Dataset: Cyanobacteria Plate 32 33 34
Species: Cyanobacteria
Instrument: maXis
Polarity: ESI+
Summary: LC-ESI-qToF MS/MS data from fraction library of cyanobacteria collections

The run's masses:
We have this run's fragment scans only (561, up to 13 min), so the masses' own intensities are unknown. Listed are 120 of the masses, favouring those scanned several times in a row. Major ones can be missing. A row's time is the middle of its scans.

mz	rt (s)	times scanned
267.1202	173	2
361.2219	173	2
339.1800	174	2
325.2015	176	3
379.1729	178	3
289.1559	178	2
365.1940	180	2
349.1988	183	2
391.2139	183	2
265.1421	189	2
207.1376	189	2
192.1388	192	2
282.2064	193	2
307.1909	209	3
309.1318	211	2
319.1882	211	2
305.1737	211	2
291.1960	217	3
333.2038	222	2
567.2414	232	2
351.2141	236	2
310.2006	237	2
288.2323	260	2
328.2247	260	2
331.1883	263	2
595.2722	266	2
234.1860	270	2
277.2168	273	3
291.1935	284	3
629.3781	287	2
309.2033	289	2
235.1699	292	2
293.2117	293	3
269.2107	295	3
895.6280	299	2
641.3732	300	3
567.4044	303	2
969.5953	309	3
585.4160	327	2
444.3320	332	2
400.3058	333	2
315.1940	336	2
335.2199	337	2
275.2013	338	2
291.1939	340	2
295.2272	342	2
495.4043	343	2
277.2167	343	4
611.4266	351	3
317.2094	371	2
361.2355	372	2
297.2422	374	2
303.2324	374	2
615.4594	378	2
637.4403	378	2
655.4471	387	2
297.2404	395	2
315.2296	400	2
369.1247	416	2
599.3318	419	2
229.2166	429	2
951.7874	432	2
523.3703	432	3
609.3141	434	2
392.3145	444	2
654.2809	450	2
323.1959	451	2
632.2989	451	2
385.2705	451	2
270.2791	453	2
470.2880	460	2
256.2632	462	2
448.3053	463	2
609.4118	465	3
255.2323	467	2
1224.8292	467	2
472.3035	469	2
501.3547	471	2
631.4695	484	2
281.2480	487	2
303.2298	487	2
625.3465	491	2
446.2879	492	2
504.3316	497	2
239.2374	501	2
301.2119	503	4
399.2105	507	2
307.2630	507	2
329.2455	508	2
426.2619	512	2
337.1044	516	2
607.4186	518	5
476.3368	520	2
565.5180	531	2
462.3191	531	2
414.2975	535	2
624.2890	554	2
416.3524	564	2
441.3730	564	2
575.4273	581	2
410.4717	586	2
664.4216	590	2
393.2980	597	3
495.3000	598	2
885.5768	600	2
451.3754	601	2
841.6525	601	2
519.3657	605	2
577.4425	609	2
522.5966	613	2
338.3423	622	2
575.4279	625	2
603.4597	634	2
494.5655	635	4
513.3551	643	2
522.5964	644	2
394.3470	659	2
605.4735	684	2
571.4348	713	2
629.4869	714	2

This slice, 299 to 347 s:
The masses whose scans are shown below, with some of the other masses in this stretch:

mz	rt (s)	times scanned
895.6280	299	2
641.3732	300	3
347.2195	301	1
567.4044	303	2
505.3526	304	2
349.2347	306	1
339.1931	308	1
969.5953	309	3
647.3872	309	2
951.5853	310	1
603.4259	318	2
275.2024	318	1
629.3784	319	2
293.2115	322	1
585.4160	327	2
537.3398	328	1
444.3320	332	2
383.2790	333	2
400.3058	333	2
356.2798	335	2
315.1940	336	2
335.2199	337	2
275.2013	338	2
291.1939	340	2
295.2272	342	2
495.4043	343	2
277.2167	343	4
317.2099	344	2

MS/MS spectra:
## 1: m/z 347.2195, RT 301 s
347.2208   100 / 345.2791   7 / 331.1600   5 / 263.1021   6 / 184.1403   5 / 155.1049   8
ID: Best ion formula, uncertain: C19H32NaO4+.

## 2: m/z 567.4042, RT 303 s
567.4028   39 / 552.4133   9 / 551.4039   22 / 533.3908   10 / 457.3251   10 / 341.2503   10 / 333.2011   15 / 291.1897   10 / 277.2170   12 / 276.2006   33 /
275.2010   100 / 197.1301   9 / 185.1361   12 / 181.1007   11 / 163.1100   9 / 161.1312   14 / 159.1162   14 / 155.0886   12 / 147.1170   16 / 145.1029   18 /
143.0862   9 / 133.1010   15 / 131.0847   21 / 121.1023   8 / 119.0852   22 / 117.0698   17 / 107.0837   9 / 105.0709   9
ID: Best ion formula, uncertain: C36H55O5+.
Annotated peaks: 105.0709: C8H9+; 117.0698: C9H9+; 119.0852: C9H11+; 131.0847: C10H11+; 133.1010: C10H13+; 143.0862: C11H11+; 147.1170: C11H15+; 159.1162: C12H15+; 181.1007: C14H13+; 275.2010: C18H27O2+; 277.2170: C18H29O2+; 567.4028: C36H55O5+ (precursor)

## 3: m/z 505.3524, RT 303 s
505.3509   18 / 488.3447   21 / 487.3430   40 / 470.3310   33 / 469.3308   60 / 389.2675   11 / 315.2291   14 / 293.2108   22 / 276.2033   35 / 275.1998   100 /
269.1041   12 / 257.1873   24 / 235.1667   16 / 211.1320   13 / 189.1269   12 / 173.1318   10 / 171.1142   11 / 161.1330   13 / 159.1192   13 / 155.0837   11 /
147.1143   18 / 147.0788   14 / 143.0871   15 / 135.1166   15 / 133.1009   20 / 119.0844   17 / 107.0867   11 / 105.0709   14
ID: Composition C30H49O6+; not identified further.
Annotated peaks: 105.0709: C8H9+; 119.0844: C9H11+; 133.1009: C10H13+; 135.1166: C10H15+; 161.1330: C12H17+; 173.1318: C13H17+; 189.1269: C13H17O+; 211.1320: C12H19O3+; 275.1998: C18H27O2+; 293.2108: C18H29O3+; 389.2675: C24H37O4+; 469.3308: C30H45O4+ (2 H2O lost); 487.3430: C30H47O5+ (H2O lost); 505.3509: C30H49O6+ (precursor)

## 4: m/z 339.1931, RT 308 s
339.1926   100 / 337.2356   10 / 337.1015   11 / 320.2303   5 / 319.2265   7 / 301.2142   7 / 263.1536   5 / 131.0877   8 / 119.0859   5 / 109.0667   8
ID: Best ion formula, uncertain: C20H28NaO3+. This scan alone may not settle the call.

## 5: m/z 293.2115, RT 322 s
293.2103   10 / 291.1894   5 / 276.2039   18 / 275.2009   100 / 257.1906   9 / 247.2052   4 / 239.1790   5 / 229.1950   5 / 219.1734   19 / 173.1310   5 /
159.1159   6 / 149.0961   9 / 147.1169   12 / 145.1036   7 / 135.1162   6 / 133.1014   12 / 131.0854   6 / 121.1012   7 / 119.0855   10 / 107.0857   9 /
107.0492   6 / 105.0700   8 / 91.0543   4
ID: Composition C18H29O3+; not identified further.
Annotated peaks: 91.0543: C7H7+; 105.0700: C8H9+; 107.0492: C7H7O+; 107.0857: C8H11+; 119.0855: C9H11+; 121.1012: C9H13+; 131.0854: C10H11+; 133.1014: C10H13+; 135.1162: C10H15+; 147.1169: C11H15+; 149.0961: C10H13O+; 159.1159: C12H15+; 219.1734: C15H23O+ (C3H6O2 lost); 229.1950: C17H25+ (CH2O2 + H2O lost); 239.1790: C18H23+ (3 H2O lost); 247.2052: C17H27O+ (CH2O2 lost); 257.1906: C18H25O+ (2 H2O lost); 275.2009: C18H27O2+ (H2O lost); 293.2103: C18H29O3+ (precursor)
Candidates for C18H28O3 [M+H]+, with the chance of each: FA 18:4+1O, CCC=CCC1C(=O)C=CC1CCCCCCCC(=O)O, p=0.11; not listed, p=0.89

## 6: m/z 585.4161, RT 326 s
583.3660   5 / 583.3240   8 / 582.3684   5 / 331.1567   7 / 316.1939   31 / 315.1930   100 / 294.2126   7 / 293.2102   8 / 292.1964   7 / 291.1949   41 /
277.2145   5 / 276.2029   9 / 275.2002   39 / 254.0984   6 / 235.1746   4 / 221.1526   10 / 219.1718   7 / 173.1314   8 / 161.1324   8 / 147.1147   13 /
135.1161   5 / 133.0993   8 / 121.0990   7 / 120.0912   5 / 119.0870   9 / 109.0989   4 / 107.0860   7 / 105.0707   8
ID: Small ions: 161.1324 C12H17+, 107.0860 C8H11+, 105.0707 C8H9+. No confident formula. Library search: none.

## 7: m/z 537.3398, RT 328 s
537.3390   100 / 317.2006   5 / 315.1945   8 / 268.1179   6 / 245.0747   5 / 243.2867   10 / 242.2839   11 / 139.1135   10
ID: Best ion formula, uncertain: C28H50NaO8+. This scan alone may not settle the call.

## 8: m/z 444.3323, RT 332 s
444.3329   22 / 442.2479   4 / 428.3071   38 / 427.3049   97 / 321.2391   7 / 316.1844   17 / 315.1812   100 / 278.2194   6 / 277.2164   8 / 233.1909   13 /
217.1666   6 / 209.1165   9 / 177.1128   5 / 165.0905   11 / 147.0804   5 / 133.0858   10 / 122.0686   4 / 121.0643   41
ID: [M+NH4]+ of C24H42O6, probably CC(C)(C)CC(C)(C)c1ccc(OCCOCCOCCOCCOCCO)cc1. Class: Benzene and substituted derivatives.
Annotated peaks: 121.0643: C8H9O+; 147.0804: C10H11O+; 165.0905: C10H13O2+; 209.1165: C12H17O3+; 233.1909: C16H25O+ (piece *CCOc1ccc(C(C)(C)CC(C)(C)C)cc1); 315.1812: C16H27O6+ (piece *c1ccc(OCCOCCOCCOCCOCCO)cc1); 427.3049: C24H43O6+ (NH3 lost); 444.3329: C24H46NO6+ (precursor)
Candidates for C24H42O6 [M+NH4]+, with the chance of each: CC(C)(C)CC(C)(C)c1ccc(OCCOCCOCCOCCOCCO)cc1, p=0.74; CCCCCC(C)(C)c1ccc(OCCOCCOCCOCCOCCO)cc1, p=0.05; not listed, p=0.21

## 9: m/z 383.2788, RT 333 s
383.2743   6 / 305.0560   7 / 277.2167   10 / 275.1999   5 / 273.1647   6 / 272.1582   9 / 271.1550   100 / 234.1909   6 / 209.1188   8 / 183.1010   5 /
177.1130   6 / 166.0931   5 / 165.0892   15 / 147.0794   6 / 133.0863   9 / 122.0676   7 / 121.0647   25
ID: [M+H]+ of C22H38O5, probably Triton X-45(n=4), CC(C)(C)CC(C)(C)c1ccc(OCCOCCOCCOCCO)cc1. Class: Benzene and substituted derivatives.
Annotated peaks: 121.0647: C8H9O+; 147.0794: C10H11O+; 183.1010: C10H15O3+; 271.1550: C14H23O5+ (piece *c1ccc(OCCOCCOCCOCCO)cc1); 277.2167: C18H29O2+ (piece *CCOCCOc1ccc(C(C)(C)CC(C)(C)C)cc1)
Candidates for C22H38O5 [M+H]+, with the chance of each: Triton X-45(n=4), CC(C)(C)CC(C)(C)c1ccc(OCCOCCOCCOCCO)cc1, p=0.70; not listed, p=0.30

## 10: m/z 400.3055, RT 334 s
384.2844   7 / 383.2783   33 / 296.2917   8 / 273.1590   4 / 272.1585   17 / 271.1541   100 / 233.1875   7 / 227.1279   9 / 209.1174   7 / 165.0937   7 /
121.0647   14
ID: Appears at about the same time as scan 9, and the two masses fit one molecule, C22H38O5, as [M+H]+ there and [M+NH4]+ here. Tentatively Triton X-45(n=4), CC(C)(C)CC(C)(C)c1ccc(OCCOCCOCCOCCO)cc1 (C22H38O5, [M+NH4]+).
Annotated peaks: 121.0647: C8H9O+; 209.1174: C12H17O3+; 227.1279: C12H19O4+; 271.1541: C14H23O5+; 383.2783: C22H39O5+ (NH3 lost)
Candidates for C22H38O5 [M+NH4]+, with the chance of each: Triton X-45(n=4), CC(C)(C)CC(C)(C)c1ccc(OCCOCCOCCOCCO)cc1, p=0.66; CCCCCC(C)(C)c1ccc(OCCOCCOCCOCCO)cc1, p=0.03; not listed, p=0.31

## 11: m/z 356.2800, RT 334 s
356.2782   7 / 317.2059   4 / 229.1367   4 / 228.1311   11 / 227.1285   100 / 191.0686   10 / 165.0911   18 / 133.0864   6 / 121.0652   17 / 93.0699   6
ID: Tentatively CC(C)(C)CC(C)(C)c1ccc(OCCOCCOCCO)cc1 (C20H34O4, [M+NH4]+).
Annotated peaks: 93.0699: C7H9+; 121.0652: C8H9O+; 165.0911: C10H13O2+; 227.1285: C12H19O4+; 356.2782: C20H38NO4+ (precursor)
Candidates for C20H34O4 [M+NH4]+, with the chance of each: CC(C)(C)CC(C)(C)c1ccc(OCCOCCOCCO)cc1, p=0.62; CCCCCC(C)(C)c1ccc(OCCOCCOCCO)cc1, p=0.06; not listed, p=0.32

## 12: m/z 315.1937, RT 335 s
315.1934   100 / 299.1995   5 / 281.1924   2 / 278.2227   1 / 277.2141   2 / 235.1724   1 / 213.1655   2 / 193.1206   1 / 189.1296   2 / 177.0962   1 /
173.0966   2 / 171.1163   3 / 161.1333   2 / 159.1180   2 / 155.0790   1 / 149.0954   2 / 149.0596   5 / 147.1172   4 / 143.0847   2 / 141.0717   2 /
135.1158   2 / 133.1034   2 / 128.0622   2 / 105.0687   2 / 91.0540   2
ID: Composition C18H28NaO3+; not identified further. This ion alone may not settle the call.
Annotated peaks: 91.0540: C7H7+; 105.0687: C8H9+; 128.0622: C10H8+•; 135.1158: C10H15+; 143.0847: C11H11+; 147.1172: C11H15+; 149.0596: C9H9O2+; 149.0954: C10H13O+; 161.1333: C12H17+; 171.1163: C13H15+; 173.0966: C12H13O+; 193.1206: C10H18NaO2+; 315.1934: C18H28NaO3+ (precursor)

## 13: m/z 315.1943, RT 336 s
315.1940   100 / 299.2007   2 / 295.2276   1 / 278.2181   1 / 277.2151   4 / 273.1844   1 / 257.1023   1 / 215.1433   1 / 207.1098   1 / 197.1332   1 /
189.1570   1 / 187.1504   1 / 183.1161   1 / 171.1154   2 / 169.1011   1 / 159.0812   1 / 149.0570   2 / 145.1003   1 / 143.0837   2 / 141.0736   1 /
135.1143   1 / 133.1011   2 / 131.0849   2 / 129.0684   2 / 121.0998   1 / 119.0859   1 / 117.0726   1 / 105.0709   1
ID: Best ion formula, uncertain: C20H27O3+.

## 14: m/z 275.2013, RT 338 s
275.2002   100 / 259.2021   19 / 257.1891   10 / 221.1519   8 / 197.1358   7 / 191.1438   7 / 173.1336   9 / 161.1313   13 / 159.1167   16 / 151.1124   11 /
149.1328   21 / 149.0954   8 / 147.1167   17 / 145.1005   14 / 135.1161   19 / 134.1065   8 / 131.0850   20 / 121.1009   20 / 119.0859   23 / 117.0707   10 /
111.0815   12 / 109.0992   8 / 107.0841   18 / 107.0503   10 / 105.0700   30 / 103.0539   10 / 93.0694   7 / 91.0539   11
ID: Composition C18H27O2+; not identified further.
Annotated peaks: 91.0539: C7H7+; 93.0694: C7H9+; 103.0539: C8H7+; 105.0700: C8H9+; 117.0707: C9H9+; 119.0859: C9H11+; 121.1009: C9H13+; 131.0850: C10H11+; 135.1161: C10H15+; 145.1005: C11H13+; 147.1167: C11H15+; 149.0954: C10H13O+; 149.1328: C11H17+; 151.1124: C10H15O+; 159.1167: C12H15+; 161.1313: C12H17+; 191.1438: C13H19O+ (C5H8O lost); 221.1519: C14H21O2+ (C4H6 lost); 257.1891: C18H25O+ (H2O lost); 275.2002: C18H27O2+ (precursor)

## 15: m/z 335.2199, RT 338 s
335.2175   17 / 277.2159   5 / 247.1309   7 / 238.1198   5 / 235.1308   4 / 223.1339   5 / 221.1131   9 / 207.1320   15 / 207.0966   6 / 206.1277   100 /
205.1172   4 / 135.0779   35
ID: C18H32NaO4+; most likely C18H32O4 as [M+Na]+. No structure assigned.
Annotated peaks: 135.0779: C7H12NaO+; 223.1339: C13H19O3+; 235.1308: C12H20NaO3+; 247.1309: C13H20NaO3+ (C5H12O lost); 277.2159: C18H29O2+; 335.2175: C18H32NaO4+ (precursor)

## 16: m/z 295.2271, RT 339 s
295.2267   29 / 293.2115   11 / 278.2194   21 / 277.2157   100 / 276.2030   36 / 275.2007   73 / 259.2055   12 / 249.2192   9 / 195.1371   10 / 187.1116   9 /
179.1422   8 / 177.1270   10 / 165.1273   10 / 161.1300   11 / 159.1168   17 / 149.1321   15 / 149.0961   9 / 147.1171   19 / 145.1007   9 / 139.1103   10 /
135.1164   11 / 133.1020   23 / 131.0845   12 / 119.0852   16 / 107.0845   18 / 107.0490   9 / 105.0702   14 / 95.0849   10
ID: Composition C18H31O3+; not identified further.
Annotated peaks: 95.0849: C7H11+; 105.0702: C8H9+; 107.0490: C7H7O+; 107.0845: C8H11+; 119.0852: C9H11+; 131.0845: C10H11+; 133.1020: C10H13+; 135.1164: C10H15+; 145.1007: C11H13+; 147.1171: C11H15+; 149.0961: C10H13O+; 149.1321: C11H17+; 159.1168: C12H15+; 165.1273: C11H17O+; 177.1270: C12H17O+; 179.1422: C12H19O+; 195.1371: C12H19O2+; 259.2055: C18H27O+ (2 H2O lost); 277.2157: C18H29O2+ (H2O lost); 295.2267: C18H31O3+ (precursor)

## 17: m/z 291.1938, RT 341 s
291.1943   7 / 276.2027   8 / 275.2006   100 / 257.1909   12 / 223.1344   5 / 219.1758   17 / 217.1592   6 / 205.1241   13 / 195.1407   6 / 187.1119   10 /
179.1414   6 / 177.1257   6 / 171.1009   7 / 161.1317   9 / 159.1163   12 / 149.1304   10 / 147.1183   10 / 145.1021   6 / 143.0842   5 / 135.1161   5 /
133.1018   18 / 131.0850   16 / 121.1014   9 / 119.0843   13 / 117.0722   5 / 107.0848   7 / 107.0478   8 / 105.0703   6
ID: Best ion formula, uncertain: C16H28NaO3+.

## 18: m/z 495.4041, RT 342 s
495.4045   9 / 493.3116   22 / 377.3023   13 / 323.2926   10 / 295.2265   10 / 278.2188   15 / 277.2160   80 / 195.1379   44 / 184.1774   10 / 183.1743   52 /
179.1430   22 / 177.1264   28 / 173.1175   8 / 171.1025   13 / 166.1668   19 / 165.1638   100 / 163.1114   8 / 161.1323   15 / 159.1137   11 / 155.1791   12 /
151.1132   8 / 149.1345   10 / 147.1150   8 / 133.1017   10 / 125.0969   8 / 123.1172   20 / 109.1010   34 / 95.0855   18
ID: Tentative formulas, best first: C30H55O5+, score 0.69. If right, neutral C30H54O5, [M+H]+. Under C30H55O5+: peaks explained: 377.3023 C24H41O3+, 323.2926 C21H39O2+, 295.2265 C18H31O3+, 277.2160 C18H29O2+, 195.1379 C12H19O2+, 183.1743 C12H23O+, 179.1430 C12H19O+, 177.1264 C12H17O+, 173.1175 C9H17O3+, 171.1025 C9H15O3+, 165.1638 C12H21+, 163.1114 C11H15O+, 161.1323 C12H17+, 155.1791 C11H23+, 133.1017 C10H13+, 125.0969 C8H13O+, 123.1172 C9H15+, 109.1010 C8H13+, 95.0855 C7H11+. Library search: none.

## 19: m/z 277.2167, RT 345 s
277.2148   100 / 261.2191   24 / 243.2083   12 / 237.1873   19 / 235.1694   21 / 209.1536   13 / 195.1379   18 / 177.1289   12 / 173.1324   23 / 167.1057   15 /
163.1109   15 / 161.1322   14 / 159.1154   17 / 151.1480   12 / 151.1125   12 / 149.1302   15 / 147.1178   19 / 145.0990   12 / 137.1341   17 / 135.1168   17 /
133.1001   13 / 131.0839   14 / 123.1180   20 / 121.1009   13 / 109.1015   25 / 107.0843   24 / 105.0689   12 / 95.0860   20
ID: Composition C18H29O2+; not identified further.
Annotated peaks: 95.0860: C7H11+; 105.0689: C8H9+; 109.1015: C8H13+; 121.1009: C9H13+; 133.1001: C10H13+; 135.1168: C10H15+; 147.1178: C11H15+; 151.1125: C10H15O+; 151.1480: C11H19+; 161.1322: C12H17+; 163.1109: C11H15O+; 167.1057: C10H15O2+; 173.1324: C13H17+; 195.1379: C12H19O2+ (C6H10 lost); 209.1536: C13H21O2+ (C5H8 lost); 235.1694: C15H23O2+ (C3H6 lost); 277.2148: C18H29O2+ (precursor)

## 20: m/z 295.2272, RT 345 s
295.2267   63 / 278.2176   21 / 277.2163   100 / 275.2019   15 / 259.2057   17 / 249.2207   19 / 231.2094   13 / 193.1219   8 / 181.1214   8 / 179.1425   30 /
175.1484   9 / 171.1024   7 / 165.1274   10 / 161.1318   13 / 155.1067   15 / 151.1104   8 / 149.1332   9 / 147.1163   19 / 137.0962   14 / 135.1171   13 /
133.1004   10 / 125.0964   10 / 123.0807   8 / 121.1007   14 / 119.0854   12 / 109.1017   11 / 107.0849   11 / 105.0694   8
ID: Composition C18H31O3+; not identified further.
Annotated peaks: 105.0694: C8H9+; 107.0849: C8H11+; 109.1017: C8H13+; 119.0854: C9H11+; 121.1007: C9H13+; 123.0807: C8H11O+; 125.0964: C8H13O+; 133.1004: C10H13+; 135.1171: C10H15+; 137.0962: C9H13O+; 147.1163: C11H15+; 149.1332: C11H17+; 155.1067: C9H15O2+; 161.1318: C12H17+; 165.1274: C11H17O+; 171.1024: C9H15O3+; 175.1484: C13H19+; 179.1425: C12H19O+; 181.1214: C11H17O2+; 193.1219: C12H17O2+; 231.2094: C17H27+ (CH2O2 + H2O lost); 249.2207: C17H29O+ (CH2O2 lost); 259.2057: C18H27O+ (2 H2O lost); 277.2163: C18H29O2+ (H2O lost); 295.2267: C18H31O3+ (precursor)

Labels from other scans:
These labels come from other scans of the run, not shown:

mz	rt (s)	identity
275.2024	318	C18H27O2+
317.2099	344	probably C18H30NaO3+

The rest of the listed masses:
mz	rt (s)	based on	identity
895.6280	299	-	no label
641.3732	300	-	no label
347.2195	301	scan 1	tentatively C19H32NaO4+
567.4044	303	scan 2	tentatively C36H55O5+
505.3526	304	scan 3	C30H49O6+
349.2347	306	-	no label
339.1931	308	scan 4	tentatively C20H28NaO3+
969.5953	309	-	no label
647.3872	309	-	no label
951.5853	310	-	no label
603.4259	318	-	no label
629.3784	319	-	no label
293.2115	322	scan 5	C18H29O3+
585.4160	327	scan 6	no label
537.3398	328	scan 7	tentatively C28H50NaO8+
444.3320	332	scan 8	likely CC(C)(C)CC(C)(C)c1ccc(OCCOCCOCCOCCOCCO)cc1, C24H42O6 [M+NH4]+, usually a lab contaminant
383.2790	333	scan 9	likely Triton X-45(n=4), C22H38O5 [M+H]+, usually a lab contaminant
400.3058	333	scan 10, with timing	probably [M+NH4]+ of the molecule that gives 383.2790 (likely Triton X-45(n=4)), usually a lab contaminant
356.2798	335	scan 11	tentatively CC(C)(C)CC(C)(C)c1ccc(OCCOCCOCCO)cc1, C20H34O4 [M+NH4]+, usually a lab contaminant
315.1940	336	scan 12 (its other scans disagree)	probably C18H28NaO3+
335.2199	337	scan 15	probably C18H32O4 [M+Na]+
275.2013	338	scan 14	C18H27O2+
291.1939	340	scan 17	tentatively C16H28NaO3+
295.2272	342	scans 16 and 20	C18H31O3+
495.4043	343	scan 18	no label
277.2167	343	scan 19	C18H29O2+

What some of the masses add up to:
- At 333 s, 2 masses probably come from one molecule, likely Triton X-45(n=4) (C22H38O5), usually a lab contaminant: 383.2790 [M+H]+ and 400.3058 [M+NH4]+.